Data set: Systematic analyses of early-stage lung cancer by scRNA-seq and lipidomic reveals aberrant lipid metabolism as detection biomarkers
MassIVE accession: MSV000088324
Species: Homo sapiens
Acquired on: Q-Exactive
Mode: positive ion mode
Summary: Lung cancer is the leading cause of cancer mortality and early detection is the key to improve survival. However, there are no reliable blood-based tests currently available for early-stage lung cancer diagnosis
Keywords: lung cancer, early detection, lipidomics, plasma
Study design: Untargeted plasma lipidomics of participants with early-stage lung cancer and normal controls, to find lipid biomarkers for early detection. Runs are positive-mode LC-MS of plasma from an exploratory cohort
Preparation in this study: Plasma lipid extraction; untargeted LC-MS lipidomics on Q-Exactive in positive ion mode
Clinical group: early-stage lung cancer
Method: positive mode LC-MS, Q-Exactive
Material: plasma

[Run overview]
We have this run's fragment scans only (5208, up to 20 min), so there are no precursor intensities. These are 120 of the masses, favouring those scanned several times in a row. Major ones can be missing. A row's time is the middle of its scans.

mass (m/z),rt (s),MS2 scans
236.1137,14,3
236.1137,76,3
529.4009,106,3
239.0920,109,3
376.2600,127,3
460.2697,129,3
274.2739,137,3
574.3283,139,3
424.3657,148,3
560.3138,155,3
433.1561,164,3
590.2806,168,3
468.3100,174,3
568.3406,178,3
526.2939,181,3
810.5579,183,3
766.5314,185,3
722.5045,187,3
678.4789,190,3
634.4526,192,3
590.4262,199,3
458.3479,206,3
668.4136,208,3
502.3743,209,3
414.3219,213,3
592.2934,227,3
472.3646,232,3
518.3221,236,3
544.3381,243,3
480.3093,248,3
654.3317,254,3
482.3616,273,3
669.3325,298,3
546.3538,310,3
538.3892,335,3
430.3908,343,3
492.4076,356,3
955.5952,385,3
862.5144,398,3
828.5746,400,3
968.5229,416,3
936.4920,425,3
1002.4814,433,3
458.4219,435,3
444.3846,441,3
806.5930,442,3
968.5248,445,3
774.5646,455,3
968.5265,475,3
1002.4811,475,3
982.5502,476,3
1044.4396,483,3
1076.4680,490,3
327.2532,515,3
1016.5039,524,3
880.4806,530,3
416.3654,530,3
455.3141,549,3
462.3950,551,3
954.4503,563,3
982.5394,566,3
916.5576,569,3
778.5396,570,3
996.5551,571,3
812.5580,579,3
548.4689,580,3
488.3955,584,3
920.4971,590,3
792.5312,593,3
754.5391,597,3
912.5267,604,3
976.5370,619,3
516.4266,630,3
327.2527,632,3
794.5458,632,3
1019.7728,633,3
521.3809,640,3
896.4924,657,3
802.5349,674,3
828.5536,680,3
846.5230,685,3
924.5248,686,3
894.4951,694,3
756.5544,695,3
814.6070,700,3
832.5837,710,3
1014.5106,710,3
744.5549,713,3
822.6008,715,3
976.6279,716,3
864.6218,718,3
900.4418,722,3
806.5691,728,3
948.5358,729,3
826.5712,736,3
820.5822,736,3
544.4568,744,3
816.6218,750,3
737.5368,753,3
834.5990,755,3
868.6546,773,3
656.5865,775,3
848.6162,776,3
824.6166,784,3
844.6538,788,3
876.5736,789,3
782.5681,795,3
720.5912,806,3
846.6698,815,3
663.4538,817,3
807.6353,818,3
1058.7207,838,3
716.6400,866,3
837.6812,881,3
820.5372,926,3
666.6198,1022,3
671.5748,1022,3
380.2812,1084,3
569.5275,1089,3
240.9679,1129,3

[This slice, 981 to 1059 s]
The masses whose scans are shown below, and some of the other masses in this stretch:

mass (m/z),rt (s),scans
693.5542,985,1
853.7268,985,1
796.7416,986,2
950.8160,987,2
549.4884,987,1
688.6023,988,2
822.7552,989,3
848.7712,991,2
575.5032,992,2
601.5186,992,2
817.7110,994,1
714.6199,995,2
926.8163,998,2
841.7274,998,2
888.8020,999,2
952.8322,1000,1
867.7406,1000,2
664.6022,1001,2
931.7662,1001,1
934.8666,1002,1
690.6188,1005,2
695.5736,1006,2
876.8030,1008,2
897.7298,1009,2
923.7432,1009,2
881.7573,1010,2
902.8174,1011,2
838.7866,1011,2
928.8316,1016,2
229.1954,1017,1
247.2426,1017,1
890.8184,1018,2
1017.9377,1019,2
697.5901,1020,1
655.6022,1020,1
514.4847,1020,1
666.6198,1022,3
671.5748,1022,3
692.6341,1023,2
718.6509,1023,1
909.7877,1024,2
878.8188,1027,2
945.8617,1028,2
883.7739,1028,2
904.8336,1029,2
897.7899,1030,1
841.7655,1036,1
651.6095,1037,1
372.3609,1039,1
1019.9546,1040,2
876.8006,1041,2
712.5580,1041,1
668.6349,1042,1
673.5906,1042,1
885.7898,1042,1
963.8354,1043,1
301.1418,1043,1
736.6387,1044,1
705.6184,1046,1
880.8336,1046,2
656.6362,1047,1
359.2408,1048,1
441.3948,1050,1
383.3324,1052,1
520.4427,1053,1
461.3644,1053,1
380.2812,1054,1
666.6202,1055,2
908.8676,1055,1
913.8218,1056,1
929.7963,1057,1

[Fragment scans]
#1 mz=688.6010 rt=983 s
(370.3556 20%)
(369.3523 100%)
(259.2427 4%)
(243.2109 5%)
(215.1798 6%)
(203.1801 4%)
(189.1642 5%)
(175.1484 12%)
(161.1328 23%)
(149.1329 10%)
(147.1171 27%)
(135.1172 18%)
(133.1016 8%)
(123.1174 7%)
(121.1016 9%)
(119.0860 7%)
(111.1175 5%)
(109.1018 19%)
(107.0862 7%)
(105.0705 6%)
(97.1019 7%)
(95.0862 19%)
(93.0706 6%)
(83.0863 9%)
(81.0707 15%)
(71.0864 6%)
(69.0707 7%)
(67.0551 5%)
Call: cholesteryl ester; CE 20:5; C47H74O2; [M+NH4]+.
Peak assignments:
67.0551 C5H7+
69.0707 C5H9+
71.0864 C5H11+
81.0707 C6H9+
83.0863 C6H11+
93.0706 C7H9+
95.0862 C7H11+
97.1019 C7H13+
105.0705 C8H9+
107.0862 C8H11+
109.1018 C8H13+
111.1175 C8H15+
119.0860 C9H11+
121.1016 C9H13+
123.1174 C9H15+
133.1016 C10H13+
135.1172 C10H15+
147.1171 C11H15+
149.1329 C11H17+
161.1328 C12H17+
175.1484 C13H19+
189.1642 C14H21+
203.1801 C15H23+
215.1798 C16H23+
243.2109 C18H27+
259.2427 C19H31+
369.3523 C27H45+

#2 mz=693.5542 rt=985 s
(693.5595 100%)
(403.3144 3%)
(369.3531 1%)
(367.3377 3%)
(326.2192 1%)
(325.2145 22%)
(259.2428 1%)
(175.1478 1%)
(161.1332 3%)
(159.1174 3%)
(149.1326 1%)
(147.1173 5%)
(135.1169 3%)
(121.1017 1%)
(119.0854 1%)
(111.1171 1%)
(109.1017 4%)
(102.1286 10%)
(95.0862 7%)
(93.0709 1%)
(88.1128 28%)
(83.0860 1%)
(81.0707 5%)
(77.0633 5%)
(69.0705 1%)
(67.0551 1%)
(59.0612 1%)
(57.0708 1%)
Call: Elutes with scan 1, and the two masses fit one molecule, C47H74O2, as [M+NH4]+ there and [M+Na]+ here. So this ion is probably C47H74NaO2+.
Peak assignments:
57.0708 C4H9+
69.0705 C5H9+
81.0707 C6H9+
95.0862 C7H11+
109.1017 C8H13+
121.1017 C9H13+
135.1169 C10H15+
147.1173 C11H15+
159.1174 C12H15+
161.1332 C12H17+
325.2145 C20H30NaO2+
693.5595 C47H74NaO2+ (precursor)

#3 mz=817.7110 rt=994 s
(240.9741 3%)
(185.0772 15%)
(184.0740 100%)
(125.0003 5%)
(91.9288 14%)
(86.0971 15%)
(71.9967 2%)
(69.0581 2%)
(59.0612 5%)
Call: Likely formula C47H97N2O6P ([M+H]+, ion C47H98N2O6P+). (p = 0.87).
Peak assignments:
59.0612 C2H7N2+
86.0971 C5H12N+
125.0003 C2H6O4P+
184.0740 C5H15NO4P+

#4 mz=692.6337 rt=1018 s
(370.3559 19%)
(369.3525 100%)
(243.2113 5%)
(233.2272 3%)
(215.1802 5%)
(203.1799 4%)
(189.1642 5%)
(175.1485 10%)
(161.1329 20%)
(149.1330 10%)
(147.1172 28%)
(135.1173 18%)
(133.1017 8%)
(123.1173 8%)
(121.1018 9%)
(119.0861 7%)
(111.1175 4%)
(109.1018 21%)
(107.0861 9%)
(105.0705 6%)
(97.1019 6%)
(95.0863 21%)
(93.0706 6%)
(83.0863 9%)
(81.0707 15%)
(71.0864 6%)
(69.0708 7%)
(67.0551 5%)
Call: cholesteryl ester; CE 20:3; C47H78O2; [M+NH4]+.
Peak assignments:
67.0551 C5H7+
69.0708 C5H9+
71.0864 C5H11+
81.0707 C6H9+
83.0863 C6H11+
93.0706 C7H9+
95.0863 C7H11+
97.1019 C7H13+
105.0705 C8H9+
107.0861 C8H11+
109.1018 C8H13+
119.0861 C9H11+
121.1018 C9H13+
123.1173 C9H15+
133.1017 C10H13+
135.1173 C10H15+
147.1172 C11H15+
149.1330 C11H17+
161.1329 C12H17+
175.1485 C13H19+
189.1642 C14H21+
215.1802 C16H23+
243.2113 C18H27+
369.3525 C27H45+

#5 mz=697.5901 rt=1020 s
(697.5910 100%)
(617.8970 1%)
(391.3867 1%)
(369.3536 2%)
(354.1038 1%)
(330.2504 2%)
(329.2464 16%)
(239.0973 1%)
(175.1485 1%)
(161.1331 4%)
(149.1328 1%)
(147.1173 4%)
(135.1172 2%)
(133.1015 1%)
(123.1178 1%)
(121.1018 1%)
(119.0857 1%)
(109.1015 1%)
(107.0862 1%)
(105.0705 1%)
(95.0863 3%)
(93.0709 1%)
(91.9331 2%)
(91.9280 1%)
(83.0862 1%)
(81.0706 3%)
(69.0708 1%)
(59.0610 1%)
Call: Comes out with scan 4, and the two masses fit one molecule, C47H78O2, as [M+NH4]+ there and [M+Na]+ here. A weak lead: CE 20:3, C47H78O2, [M+Na]+. (p = 0.54).
Peak assignments:
69.0708 C5H9+
81.0706 C6H9+
83.0862 C6H11+
93.0709 C7H9+
95.0863 C7H11+
105.0705 C8H9+
107.0862 C8H11+
109.1015 C8H13+
119.0857 C9H11+
121.1018 C9H13+
123.1178 C9H15+
133.1015 C10H13+
135.1172 C10H15+
147.1173 C11H15+
149.1328 C11H17+
161.1331 C12H17+
175.1485 C13H19+
329.2464 C20H34NaO2+
697.5910 C47H78NaO2+ (precursor)

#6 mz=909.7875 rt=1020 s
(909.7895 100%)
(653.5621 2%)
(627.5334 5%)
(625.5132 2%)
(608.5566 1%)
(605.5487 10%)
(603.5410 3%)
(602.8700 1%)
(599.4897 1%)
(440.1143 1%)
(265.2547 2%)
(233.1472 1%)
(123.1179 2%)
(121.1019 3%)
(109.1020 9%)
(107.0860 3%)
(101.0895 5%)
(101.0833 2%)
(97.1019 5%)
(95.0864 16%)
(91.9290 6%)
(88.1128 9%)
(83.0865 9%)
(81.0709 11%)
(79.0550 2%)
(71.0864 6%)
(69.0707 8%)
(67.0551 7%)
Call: Likely formula C57H106O6 ([M+Na]+, ion C57H106NaO6+). A better scan would help confirm this. (p = 0.87).
Peak assignments:
67.0551 C5H7+
69.0707 C5H9+
71.0864 C5H11+
79.0550 C6H7+
81.0709 C6H9+
83.0865 C6H11+
95.0864 C7H11+
97.1019 C7H13+
107.0860 C8H11+
109.1020 C8H13+
121.1019 C9H13+
123.1179 C9H15+
265.2547 C18H33O+
603.5410 C39H71O4+
605.5487 C37H74NaO4+
627.5334 C39H72NaO4+
909.7895 C57H106NaO6+ (precursor)

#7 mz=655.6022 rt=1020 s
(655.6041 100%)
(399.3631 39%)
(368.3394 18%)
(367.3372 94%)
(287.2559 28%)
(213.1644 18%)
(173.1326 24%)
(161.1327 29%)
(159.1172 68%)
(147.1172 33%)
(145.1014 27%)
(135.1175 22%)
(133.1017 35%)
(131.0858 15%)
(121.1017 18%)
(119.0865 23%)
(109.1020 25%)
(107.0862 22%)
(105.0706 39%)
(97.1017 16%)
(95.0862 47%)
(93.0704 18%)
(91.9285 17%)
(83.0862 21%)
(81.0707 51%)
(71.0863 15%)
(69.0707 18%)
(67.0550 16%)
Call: Likely formula C44H78O3 ([M+H]+, ion C44H79O3+). (p = 0.88). Likely class: Steroids and steroid derivatives.
Peak assignments:
67.0550 C5H7+
69.0707 C5H9+
71.0863 C5H11+
81.0707 C6H9+
83.0862 C6H11+
93.0704 C7H9+
95.0862 C7H11+
97.1017 C7H13+
105.0706 C8H9+
107.0862 C8H11+
109.1020 C8H13+
119.0865 C9H11+
121.1017 C9H13+
131.0858 C10H11+
133.1017 C10H13+
135.1175 C10H15+
145.1014 C11H13+
147.1172 C11H15+
159.1172 C12H15+
161.1327 C12H17+
173.1326 C13H17+
213.1644 C16H21+
367.3372 C27H43+
399.3631 C28H47O+
655.6041 C44H79O3+ (precursor)

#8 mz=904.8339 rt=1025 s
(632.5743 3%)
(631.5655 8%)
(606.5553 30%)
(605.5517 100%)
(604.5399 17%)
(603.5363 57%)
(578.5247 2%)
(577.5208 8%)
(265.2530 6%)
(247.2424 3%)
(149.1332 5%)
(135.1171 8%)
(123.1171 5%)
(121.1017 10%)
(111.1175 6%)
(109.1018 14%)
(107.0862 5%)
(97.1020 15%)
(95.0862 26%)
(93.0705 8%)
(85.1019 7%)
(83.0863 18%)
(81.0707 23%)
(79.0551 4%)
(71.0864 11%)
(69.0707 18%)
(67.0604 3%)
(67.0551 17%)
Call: Elutes with scan 6, and the two masses fit one molecule, C57H106O6, as [M+Na]+ there and [M+NH4]+ here. [M+NH4]+ of TG 54:2, C57H106O6 (rule-based lipid annotation).
Peak assignments:
67.0551 C5H7+
69.0707 C5H9+
71.0864 C5H11+
79.0551 C6H7+
81.0707 C6H9+
83.0863 C6H11+
85.1019 C6H13+
93.0705 C7H9+
95.0862 C7H11+
97.1020 C7H13+
107.0862 C8H11+
109.1018 C8H13+
111.1175 C8H15+
121.1017 C9H13+
123.1171 C9H15+
135.1171 C10H15+
149.1332 C11H17+
265.2530 C18H33O+
577.5208 C37H69O4+
603.5363 C39H71O4+
605.5517 C39H73O4+
631.5655 C41H75O4+

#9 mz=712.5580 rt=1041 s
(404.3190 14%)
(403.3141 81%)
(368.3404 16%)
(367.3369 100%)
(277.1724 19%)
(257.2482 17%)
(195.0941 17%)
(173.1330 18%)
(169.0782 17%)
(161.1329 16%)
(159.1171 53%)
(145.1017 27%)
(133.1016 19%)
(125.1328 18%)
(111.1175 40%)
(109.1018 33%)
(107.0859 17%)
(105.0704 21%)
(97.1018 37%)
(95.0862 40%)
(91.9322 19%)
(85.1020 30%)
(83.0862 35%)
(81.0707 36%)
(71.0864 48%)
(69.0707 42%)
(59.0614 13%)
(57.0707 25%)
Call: Fragments with one fitting formula: 161.1329 C12H17+, 145.1017 C11H13+, 133.1016 C10H13+, 125.1328 C9H17+, 111.1175 C8H15+, 109.1018 C8H13+, 107.0859 C8H11+, 105.0704 C8H9+, 97.1018 C7H13+, 95.0862 C7H11+, 85.1020 C6H13+, 83.0862 C6H11+, 81.0707 C6H9+, 71.0864 C5H11+, 69.0707 C5H9+, 59.0614 C2H7N2+, 57.0707 C4H9+. No confident formula. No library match.

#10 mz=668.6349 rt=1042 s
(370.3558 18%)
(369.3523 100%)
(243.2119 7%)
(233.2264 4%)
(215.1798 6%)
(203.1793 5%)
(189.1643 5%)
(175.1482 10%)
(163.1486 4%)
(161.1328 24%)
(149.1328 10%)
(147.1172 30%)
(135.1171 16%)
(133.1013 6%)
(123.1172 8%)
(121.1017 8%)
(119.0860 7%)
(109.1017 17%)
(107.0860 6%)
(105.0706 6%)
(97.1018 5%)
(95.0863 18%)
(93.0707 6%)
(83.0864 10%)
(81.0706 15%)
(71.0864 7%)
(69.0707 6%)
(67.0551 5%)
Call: Level 3: CE 18:1 | C45H78O2 | [M+NH4]+.
Peak assignments:
67.0551 C5H7+
69.0707 C5H9+
71.0864 C5H11+
81.0706 C6H9+
83.0864 C6H11+
93.0707 C7H9+
95.0863 C7H11+
97.1018 C7H13+
105.0706 C8H9+
107.0860 C8H11+
109.1017 C8H13+
119.0860 C9H11+
121.1017 C9H13+
123.1172 C9H15+
133.1013 C10H13+
135.1171 C10H15+
147.1172 C11H15+
149.1328 C11H17+
161.1328 C12H17+
175.1482 C13H19+
189.1643 C14H21+
203.1793 C15H23+
215.1798 C16H23+
243.2119 C18H27+
369.3523 C27H45+

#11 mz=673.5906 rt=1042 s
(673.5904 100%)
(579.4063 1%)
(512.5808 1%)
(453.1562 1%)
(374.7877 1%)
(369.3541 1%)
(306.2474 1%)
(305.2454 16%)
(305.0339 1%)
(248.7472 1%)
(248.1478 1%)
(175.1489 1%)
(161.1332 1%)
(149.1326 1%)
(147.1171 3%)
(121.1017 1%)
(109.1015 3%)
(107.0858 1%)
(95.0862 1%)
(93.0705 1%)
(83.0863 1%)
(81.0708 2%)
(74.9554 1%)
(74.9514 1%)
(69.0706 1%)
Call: Comes out with scan 10, and together they fit one molecule, C45H78O2, as [M+NH4]+ there and [M+Na]+ here. Probably CE 18:1, C45H78O2, as [M+Na]+. This ion alone may not settle the call. (p = 0.81).
Peak assignments:
69.0706 C5H9+
81.0708 C6H9+
83.0863 C6H11+
93.0705 C7H9+
95.0862 C7H11+
107.0858 C8H11+
109.1015 C8H13+
121.1017 C9H13+
147.1171 C11H15+
149.1326 C11H17+
161.1332 C12H17+
175.1489 C13H19+
305.2454 C18H34NaO2+
673.5904 C45H78NaO2+ (precursor)

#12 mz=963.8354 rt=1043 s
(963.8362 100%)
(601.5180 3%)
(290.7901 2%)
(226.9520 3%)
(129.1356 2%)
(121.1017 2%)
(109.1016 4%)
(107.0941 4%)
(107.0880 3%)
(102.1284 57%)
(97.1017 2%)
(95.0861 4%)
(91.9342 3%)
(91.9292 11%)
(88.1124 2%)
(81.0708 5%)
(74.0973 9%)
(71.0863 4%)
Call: Best ion formula, uncertain: C61H112NaO6+. A better scan would help confirm this.

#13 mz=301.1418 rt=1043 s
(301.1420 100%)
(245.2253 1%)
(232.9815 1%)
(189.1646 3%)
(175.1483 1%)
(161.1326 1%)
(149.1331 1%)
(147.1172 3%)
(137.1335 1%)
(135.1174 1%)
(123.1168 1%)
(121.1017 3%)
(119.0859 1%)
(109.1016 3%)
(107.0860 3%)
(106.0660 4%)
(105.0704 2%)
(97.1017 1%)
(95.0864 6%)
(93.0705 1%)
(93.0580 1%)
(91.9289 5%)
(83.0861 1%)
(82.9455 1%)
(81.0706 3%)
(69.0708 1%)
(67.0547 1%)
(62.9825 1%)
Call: Best ion formula, uncertain: C16H22NaO4+. (p = 0.55).
Peak assignments:
67.0547 C5H7+
69.0708 C5H9+
81.0706 C6H9+
83.0861 C6H11+
93.0705 C7H9+
95.0864 C7H11+
97.1017 C7H13+
105.0704 C8H9+ (C8H13NaO4 lost)
107.0860 C8H11+ (C8H11NaO4 lost)
109.1016 C8H13+ (C8H9NaO4 lost)
119.0859 C9H11+ (C7H11NaO4 lost)
121.1017 C9H13+ (C7H9NaO4 lost)
123.1168 C9H15+ (C7H7NaO4 lost)
135.1174 C10H15+ (C6H7NaO4 lost)
137.1335 C10H17+ (C6H5NaO4 lost)
147.1172 C11H15+ (C5H7NaO4 lost)
149.1331 C11H17+ (C5H5NaO4 lost)
161.1326 C12H17+ (C4H5NaO4 lost)
175.1483 C13H19+ (C3H3NaO4 lost)
189.1646 C14H21+ (C2HNaO4 lost)
301.1420 C16H22NaO4+ (precursor)

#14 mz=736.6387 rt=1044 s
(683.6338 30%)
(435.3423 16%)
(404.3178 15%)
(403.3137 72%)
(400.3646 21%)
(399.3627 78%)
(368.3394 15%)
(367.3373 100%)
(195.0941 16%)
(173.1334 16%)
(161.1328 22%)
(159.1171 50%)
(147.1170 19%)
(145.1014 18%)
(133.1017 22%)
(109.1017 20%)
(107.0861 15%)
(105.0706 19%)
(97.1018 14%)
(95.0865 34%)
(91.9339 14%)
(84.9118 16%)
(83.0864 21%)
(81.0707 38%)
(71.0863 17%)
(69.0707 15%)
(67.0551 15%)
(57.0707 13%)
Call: Fragments with one fitting formula: 173.1334 C13H17+, 133.1017 C10H13+, 109.1017 C8H13+, 107.0861 C8H11+, 105.0706 C8H9+, 97.1018 C7H13+, 95.0865 C7H11+, 83.0864 C6H11+, 81.0707 C6H9+, 71.0863 C5H11+, 69.0707 C5H9+, 67.0551 C5H7+, 57.0707 C4H9+. No confident formula. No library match.

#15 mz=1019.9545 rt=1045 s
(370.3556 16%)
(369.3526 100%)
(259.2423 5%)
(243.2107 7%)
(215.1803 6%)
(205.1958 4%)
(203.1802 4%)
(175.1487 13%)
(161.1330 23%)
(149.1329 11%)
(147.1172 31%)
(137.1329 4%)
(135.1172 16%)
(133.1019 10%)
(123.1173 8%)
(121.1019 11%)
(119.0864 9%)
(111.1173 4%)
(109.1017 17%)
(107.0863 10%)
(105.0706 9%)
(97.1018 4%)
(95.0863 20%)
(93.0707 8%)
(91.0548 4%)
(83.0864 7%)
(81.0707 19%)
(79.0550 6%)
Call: [M+H]+ of C72H122O2; a weak lead is CC(C)CCCC(C)C1CCC2C3CC=C4CC(CCCCCCCCC=CCCCCCCCC(=O)OC5CCC6(C)C(=CCC7C6CCC6(C)C(C(C)CCCC(C)C)CCC76)C5)CCC4(C)C3CCC12C or something close to it. A better scan would help confirm this. (p = 0.62).
Peak assignments:
79.0550 C6H7+
81.0707 C6H9+
83.0864 C6H11+
91.0548 C7H7+
93.0707 C7H9+
95.0863 C7H11+
97.1018 C7H13+
105.0706 C8H9+
107.0863 C8H11+
109.1017 C8H13+
111.1173 C8H15+
119.0864 C9H11+
121.1019 C9H13+
123.1173 C9H15+
133.1019 C10H13+
135.1172 C10H15+
137.1329 C10H17+
147.1172 C11H15+
149.1329 C11H17+
161.1330 C12H17+
175.1487 C13H19+
203.1802 C15H23+
215.1803 C16H23+
243.2107 C18H27+
259.2423 C19H31+
369.3526 C27H45+

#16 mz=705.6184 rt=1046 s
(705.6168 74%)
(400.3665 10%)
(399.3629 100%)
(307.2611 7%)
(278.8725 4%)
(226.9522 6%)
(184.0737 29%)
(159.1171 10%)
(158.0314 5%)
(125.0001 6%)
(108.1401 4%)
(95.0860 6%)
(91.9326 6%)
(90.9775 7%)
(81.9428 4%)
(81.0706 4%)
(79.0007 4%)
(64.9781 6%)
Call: Likely formula C46H82O3 ([M+Na]+, ion C46H82NaO3+). This ion alone may not settle the call. (p = 0.89).
Peak assignments:
81.0706 C6H9+
95.0860 C7H11+
159.1171 C12H15+
307.2611 C18H36NaO2+
705.6168 C46H82NaO3+ (precursor)

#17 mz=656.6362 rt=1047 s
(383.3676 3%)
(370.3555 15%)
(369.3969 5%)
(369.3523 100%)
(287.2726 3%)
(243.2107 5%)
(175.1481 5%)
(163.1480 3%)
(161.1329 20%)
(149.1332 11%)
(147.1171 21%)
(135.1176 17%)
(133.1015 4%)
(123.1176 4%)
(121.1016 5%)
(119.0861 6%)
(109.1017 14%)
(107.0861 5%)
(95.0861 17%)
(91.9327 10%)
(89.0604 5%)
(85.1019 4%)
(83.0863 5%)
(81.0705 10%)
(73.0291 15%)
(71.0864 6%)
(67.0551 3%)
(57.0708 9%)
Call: cholesteryl ester; CE 17:0; C44H78O2; [M+NH4]+.
Peak assignments:
57.0708 C4H9+
71.0864 C5H11+
73.0291 C3H5O2+
81.0705 C6H9+
83.0863 C6H11+
95.0861 C7H11+
107.0861 C8H11+
109.1017 C8H13+
119.0861 C9H11+
121.1016 C9H13+
135.1176 C10H15+
147.1171 C11H15+
149.1332 C11H17+
161.1329 C12H17+
175.1481 C13H19+
243.2107 C18H27+
369.3523 C27H45+

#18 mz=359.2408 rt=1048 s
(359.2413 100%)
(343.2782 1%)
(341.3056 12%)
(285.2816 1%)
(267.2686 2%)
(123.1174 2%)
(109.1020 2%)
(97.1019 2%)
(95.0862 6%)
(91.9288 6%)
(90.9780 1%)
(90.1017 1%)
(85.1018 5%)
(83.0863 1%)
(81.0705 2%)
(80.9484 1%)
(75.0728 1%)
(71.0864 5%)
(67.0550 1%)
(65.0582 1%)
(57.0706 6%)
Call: Likely formula C17H36O6 ([M+Na]+, ion C17H36NaO6+). This ion alone may not settle the call. (p = 0.88).
Peak assignments:
57.0706 C4H9+
67.0550 C5H7+
71.0864 C5H11+
81.0705 C6H9+
83.0863 C6H11+
85.1018 C6H13+
95.0862 C7H11+
97.1019 C7H13+
109.1020 C8H13+
123.1174 C9H15+
359.2413 C17H36NaO6+ (precursor)

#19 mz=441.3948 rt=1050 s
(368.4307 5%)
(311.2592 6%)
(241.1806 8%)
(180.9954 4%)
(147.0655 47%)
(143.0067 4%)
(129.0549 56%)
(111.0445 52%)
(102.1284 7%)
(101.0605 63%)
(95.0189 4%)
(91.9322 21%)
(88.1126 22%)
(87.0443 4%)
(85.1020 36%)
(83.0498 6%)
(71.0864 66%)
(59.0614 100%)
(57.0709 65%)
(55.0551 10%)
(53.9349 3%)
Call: Likely formula C27H52O4 ([M+H]+, ion C27H53O4+). (p = 0.90).
Peak assignments:
55.0551 C4H7+
57.0709 C4H9+
71.0864 C5H11+
83.0498 C5H7O+
85.1020 C6H13+
101.0605 C5H9O2+
111.0445 C6H7O2+
129.0549 C6H9O3+
147.0655 C6H11O4+
241.1806 C14H25O3+
311.2592 C19H35O3+ (C8H18O lost)
Ranked candidates for C27H52O4 [M+H]+:
CCCCCCCCCCCCCOC(=O)CCCCC(=O)OCCCCCCCC (in silico) 0.14
something else 0.86

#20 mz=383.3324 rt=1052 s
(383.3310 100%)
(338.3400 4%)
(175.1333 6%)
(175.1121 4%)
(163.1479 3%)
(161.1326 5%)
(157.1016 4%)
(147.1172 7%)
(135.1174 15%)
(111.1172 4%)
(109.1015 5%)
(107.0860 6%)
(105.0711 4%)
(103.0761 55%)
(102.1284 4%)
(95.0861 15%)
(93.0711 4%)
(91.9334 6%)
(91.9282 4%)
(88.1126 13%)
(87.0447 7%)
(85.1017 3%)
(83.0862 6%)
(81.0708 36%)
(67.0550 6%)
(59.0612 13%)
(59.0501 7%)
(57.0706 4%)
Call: Best ion formula, uncertain: C27H43O+. A better scan would help confirm this.

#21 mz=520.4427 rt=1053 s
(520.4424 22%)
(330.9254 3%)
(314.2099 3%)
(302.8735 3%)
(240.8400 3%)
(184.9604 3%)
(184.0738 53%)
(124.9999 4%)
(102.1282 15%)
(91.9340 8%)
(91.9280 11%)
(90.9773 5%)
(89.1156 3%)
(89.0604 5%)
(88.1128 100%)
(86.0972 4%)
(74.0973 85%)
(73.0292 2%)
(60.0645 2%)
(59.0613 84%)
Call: Fragments with one fitting formula: 102.1282 C6H16N+, 88.1128 C5H14N+, 74.0973 C4H12N+, 59.0613 C2H7N2+. No confident formula. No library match.

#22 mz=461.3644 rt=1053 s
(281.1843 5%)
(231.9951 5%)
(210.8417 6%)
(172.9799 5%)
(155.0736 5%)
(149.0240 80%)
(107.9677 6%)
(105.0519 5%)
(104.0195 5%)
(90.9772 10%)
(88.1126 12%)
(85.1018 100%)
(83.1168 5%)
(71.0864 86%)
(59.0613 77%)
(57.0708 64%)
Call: [M+H]+ of C29H48O4; a weak lead is CC(C)CCCCCCCCOC(=O)c1ccccc1C(=O)OCCCCCCCC(C)C or something close to it. (p = 0.51).
Peak assignments:
57.0708 C4H9+
71.0864 C5H11+
85.1018 C6H13+
149.0240 C8H5O3+
Ranked candidates for C29H48O4 [M+H]+:
CC(C)CCCCCCCCOC(=O)c1ccccc1C(=O)OCCCCCCCC(C)C 0.08
1-O-decyl 2-O-undecyl benzene-1,2-dicarboxylate, CCCCCCCCCCCOC(=O)c1ccccc1C(=O)OCCCCCCCCCC 0.08
CC(C)CCCCCCCCCCOC(=O)c1ccccc1C(=O)OCCCCCC(C)C 0.05
1-O-decyl 2-O-(9-methyldecyl) benzene-1,2-dicarboxylate, CCCCCCCCCCOC(=O)c1ccccc1C(=O)OCCCCCCCCC(C)C 0.04
2-O-(8-methylnonyl) 1-O-undecyl benzene-1,2-dicarboxylate, CCCCCCCCCCCOC(=O)c1ccccc1C(=O)OCCCCCCCC(C)C 0.03
something else 0.72

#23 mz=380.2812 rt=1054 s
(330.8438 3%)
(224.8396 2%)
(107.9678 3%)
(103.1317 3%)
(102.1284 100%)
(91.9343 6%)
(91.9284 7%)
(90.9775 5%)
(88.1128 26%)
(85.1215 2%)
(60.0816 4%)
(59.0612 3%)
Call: Fragments with one fitting formula: 102.1284 C6H16N+, 88.1128 C5H14N+. Formula candidates: C22H38NO4+ 0.49. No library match.

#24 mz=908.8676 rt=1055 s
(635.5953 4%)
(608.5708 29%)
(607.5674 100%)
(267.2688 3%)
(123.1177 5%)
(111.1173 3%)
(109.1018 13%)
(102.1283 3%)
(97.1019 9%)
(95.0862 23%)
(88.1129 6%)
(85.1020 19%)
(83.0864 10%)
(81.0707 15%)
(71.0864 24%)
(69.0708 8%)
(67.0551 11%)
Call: [M+NH4]+ of TG 54:0, C57H110O6 (rule-based lipid annotation).
Peak assignments:
67.0551 C5H7+
69.0708 C5H9+
71.0864 C5H11+
81.0707 C6H9+
83.0864 C6H11+
85.1020 C6H13+
88.1129 C5H14N+
95.0862 C7H11+
97.1019 C7H13+
109.1018 C8H13+
123.1177 C9H15+
607.5674 C39H75O4+

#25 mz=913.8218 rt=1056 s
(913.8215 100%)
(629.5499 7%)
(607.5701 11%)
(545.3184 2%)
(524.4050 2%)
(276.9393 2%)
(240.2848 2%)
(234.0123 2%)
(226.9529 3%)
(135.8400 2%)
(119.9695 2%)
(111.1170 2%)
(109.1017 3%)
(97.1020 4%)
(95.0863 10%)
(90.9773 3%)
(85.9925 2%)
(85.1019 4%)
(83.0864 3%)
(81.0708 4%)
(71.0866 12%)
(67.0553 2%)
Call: Appears at about the same time as scan 24, and together they fit one molecule, C57H110O6, as [M+NH4]+ there and [M+Na]+ here. The ion is then C57H110NaO6+.
Peak assignments:
67.0553 C5H7+
71.0866 C5H11+
81.0708 C6H9+
83.0864 C6H11+
85.1019 C6H13+
95.0863 C7H11+
97.1020 C7H13+
109.1017 C8H13+
111.1170 C8H15+
629.5499 C39H74NaO4+
913.8215 C57H110NaO6+ (precursor)

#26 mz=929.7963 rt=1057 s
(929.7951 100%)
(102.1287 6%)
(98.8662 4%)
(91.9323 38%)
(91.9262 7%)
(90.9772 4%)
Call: Appears at about the same time as scan 24, and together they fit one molecule, C57H110O6, as [M+NH4]+ there and [M+K]+ here. The ion is then C57H110KO6+.

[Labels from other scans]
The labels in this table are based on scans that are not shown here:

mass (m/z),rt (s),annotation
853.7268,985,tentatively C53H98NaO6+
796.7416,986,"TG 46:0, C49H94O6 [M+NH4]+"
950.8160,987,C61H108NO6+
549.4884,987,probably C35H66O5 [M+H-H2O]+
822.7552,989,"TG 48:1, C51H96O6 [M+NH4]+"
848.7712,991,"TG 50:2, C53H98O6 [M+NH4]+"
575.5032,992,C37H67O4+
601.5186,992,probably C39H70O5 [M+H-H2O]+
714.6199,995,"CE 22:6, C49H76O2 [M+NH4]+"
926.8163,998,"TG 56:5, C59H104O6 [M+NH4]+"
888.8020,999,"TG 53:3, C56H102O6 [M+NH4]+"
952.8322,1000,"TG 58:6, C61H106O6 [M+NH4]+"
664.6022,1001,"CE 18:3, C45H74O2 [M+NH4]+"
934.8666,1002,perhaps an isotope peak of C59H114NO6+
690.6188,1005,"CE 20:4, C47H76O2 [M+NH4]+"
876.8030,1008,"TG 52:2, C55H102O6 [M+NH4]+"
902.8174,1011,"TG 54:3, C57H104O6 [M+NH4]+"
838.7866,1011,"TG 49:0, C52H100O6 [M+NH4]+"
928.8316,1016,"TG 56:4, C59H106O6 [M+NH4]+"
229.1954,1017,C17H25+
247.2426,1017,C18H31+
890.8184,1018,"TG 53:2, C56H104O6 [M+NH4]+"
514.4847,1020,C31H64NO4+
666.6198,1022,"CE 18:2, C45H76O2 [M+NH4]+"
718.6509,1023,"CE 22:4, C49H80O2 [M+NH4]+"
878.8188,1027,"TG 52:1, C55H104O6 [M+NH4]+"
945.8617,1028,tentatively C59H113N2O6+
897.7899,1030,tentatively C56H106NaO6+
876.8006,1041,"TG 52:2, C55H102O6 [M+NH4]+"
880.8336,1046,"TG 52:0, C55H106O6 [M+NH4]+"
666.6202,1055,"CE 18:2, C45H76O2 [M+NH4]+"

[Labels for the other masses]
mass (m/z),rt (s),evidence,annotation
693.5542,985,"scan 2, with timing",probably [M+Na]+ of the molecule that gives 688.6023 (CE 20:5)
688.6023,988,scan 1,"CE 20:5, C47H74O2 [M+NH4]+"
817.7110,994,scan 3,probably C47H97N2O6P [M+H]+
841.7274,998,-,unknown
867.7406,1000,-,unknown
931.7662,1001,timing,probably [M+Na]+ of the molecule that gives 926.8163 (TG 56:5)
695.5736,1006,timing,probably [M+Na]+ of the molecule that gives 690.6188 (CE 20:4)
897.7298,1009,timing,probably [M+K]+ of the molecule that gives 876.8030 (TG 52:2)
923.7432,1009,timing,probably [M+K]+ of the molecule that gives 902.8174 (TG 54:3)
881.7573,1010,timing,probably [M+Na]+ of the molecule that gives 876.8030 (TG 52:2)
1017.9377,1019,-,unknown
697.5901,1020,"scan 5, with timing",probably [M+Na]+ of the molecule that gives 692.6341 (CE 20:3)
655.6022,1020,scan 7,probably C44H78O3 [M+H]+
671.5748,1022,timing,probably [M+Na]+ of the molecule that gives 666.6198 (CE 18:2)
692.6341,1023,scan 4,"CE 20:3, C47H78O2 [M+NH4]+"
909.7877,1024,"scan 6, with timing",probably [M+Na]+ of the molecule that gives 904.8336 (TG 54:2)
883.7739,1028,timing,probably [M+Na]+ of the molecule that gives 878.8188 (TG 52:1)
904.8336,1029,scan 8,"TG 54:2, C57H106O6 [M+NH4]+"
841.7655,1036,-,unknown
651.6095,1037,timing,probably [M+H]+ of the molecule that gives 668.6349 (CE 18:1)
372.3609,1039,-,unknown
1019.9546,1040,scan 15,"tentatively CC(C)CCCC(C)C1CCC2C3CC=C4CC(CCCCCCCCC=CCCCCCCCC(=O)OC5CCC6(C)C(=CCC7C6CCC6(C)C(C(C)CCCC(C)C)CCC76)C5)CCC4(C)C3CCC12C or an isomer, C72H122O2 [M+H]+"
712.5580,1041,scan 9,unknown
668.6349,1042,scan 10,"CE 18:1, C45H78O2 [M+NH4]+"
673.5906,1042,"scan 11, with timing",probably [M+Na]+ of the molecule that gives 668.6349 (CE 18:1)
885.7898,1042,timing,probably [M+Na]+ of the molecule that gives 880.8336 (TG 52:0)
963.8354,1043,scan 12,tentatively C61H112NaO6+
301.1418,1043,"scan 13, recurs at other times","tentatively C16H22NaO4+ (perhaps background, or a peak's tail)"
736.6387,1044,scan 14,unknown
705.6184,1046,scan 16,probably C46H82O3 [M+Na]+
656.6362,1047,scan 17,"CE 17:0, C44H78O2 [M+NH4]+"
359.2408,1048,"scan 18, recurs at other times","probably C17H36O6 [M+Na]+ (perhaps background, or a peak's tail)"
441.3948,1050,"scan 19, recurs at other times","probably C27H52O4 [M+H]+ (perhaps background, or a peak's tail)"
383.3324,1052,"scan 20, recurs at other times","tentatively C27H43O+ (perhaps background, or a peak's tail)"
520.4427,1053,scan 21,unknown
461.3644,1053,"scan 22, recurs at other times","tentatively CC(C)CCCCCCCCOC(=O)c1ccccc1C(=O)OCCCCCCCC(C)C or an isomer, C29H48O4 [M+H]+, usually a lab contaminant (perhaps background, or a peak's tail)"
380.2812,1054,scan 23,unknown
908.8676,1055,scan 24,"TG 54:0, C57H110O6 [M+NH4]+"
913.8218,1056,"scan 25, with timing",probably [M+Na]+ of the molecule that gives 908.8676 (TG 54:0)
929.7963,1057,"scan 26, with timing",probably [M+K]+ of the molecule that gives 908.8676 (TG 54:0)

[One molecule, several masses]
- At 988 s, 2 masses probably come from one molecule, CE 20:5 (C47H74O2): 688.6023 [M+NH4]+ and 693.5542 [M+Na]+.
- At 998 s, 2 masses probably come from one molecule, TG 56:5 (C59H104O6): 926.8163 [M+NH4]+ and 931.7662 [M+Na]+.
- At 1005 s, 2 masses probably come from one molecule, CE 20:4 (C47H76O2): 690.6188 [M+NH4]+ and 695.5736 [M+Na]+.
- At 1008 s, 3 masses probably come from one molecule, TG 52:2 (C55H102O6): 876.8030 [M+NH4]+, 881.7573 [M+Na]+ and 897.7298 [M+K]+.
- At 1011 s, 2 masses probably come from one molecule, TG 54:3 (C57H104O6): 902.8174 [M+NH4]+ and 923.7432 [M+K]+.
- At 1022 s, 2 masses probably come from one molecule, CE 18:2 (C45H76O2): 666.6198 [M+NH4]+ and 671.5748 [M+Na]+.
- At 1023 s, 2 masses probably come from one molecule, CE 20:3 (C47H78O2): 692.6341 [M+NH4]+ and 697.5901 [M+Na]+.
- At 1027 s, 2 masses probably come from one molecule, TG 52:1 (C55H104O6): 878.8188 [M+NH4]+ and 883.7739 [M+Na]+.
- At 1029 s, 2 masses probably come from one molecule, TG 54:2 (C57H106O6): 904.8336 [M+NH4]+ and 909.7877 [M+Na]+.
- At 1042 s, 3 masses probably come from one molecule, CE 18:1 (C45H78O2): 668.6349 [M+NH4]+, 651.6095 [M+H]+ and 673.5906 [M+Na]+.
- At 1046 s, 2 masses probably come from one molecule, TG 52:0 (C55H106O6): 880.8336 [M+NH4]+ and 885.7898 [M+Na]+.
- At 1055 s, 3 masses probably come from one molecule, TG 54:0 (C57H110O6): 908.8676 [M+NH4]+, 913.8218 [M+Na]+ and 929.7963 [M+K]+.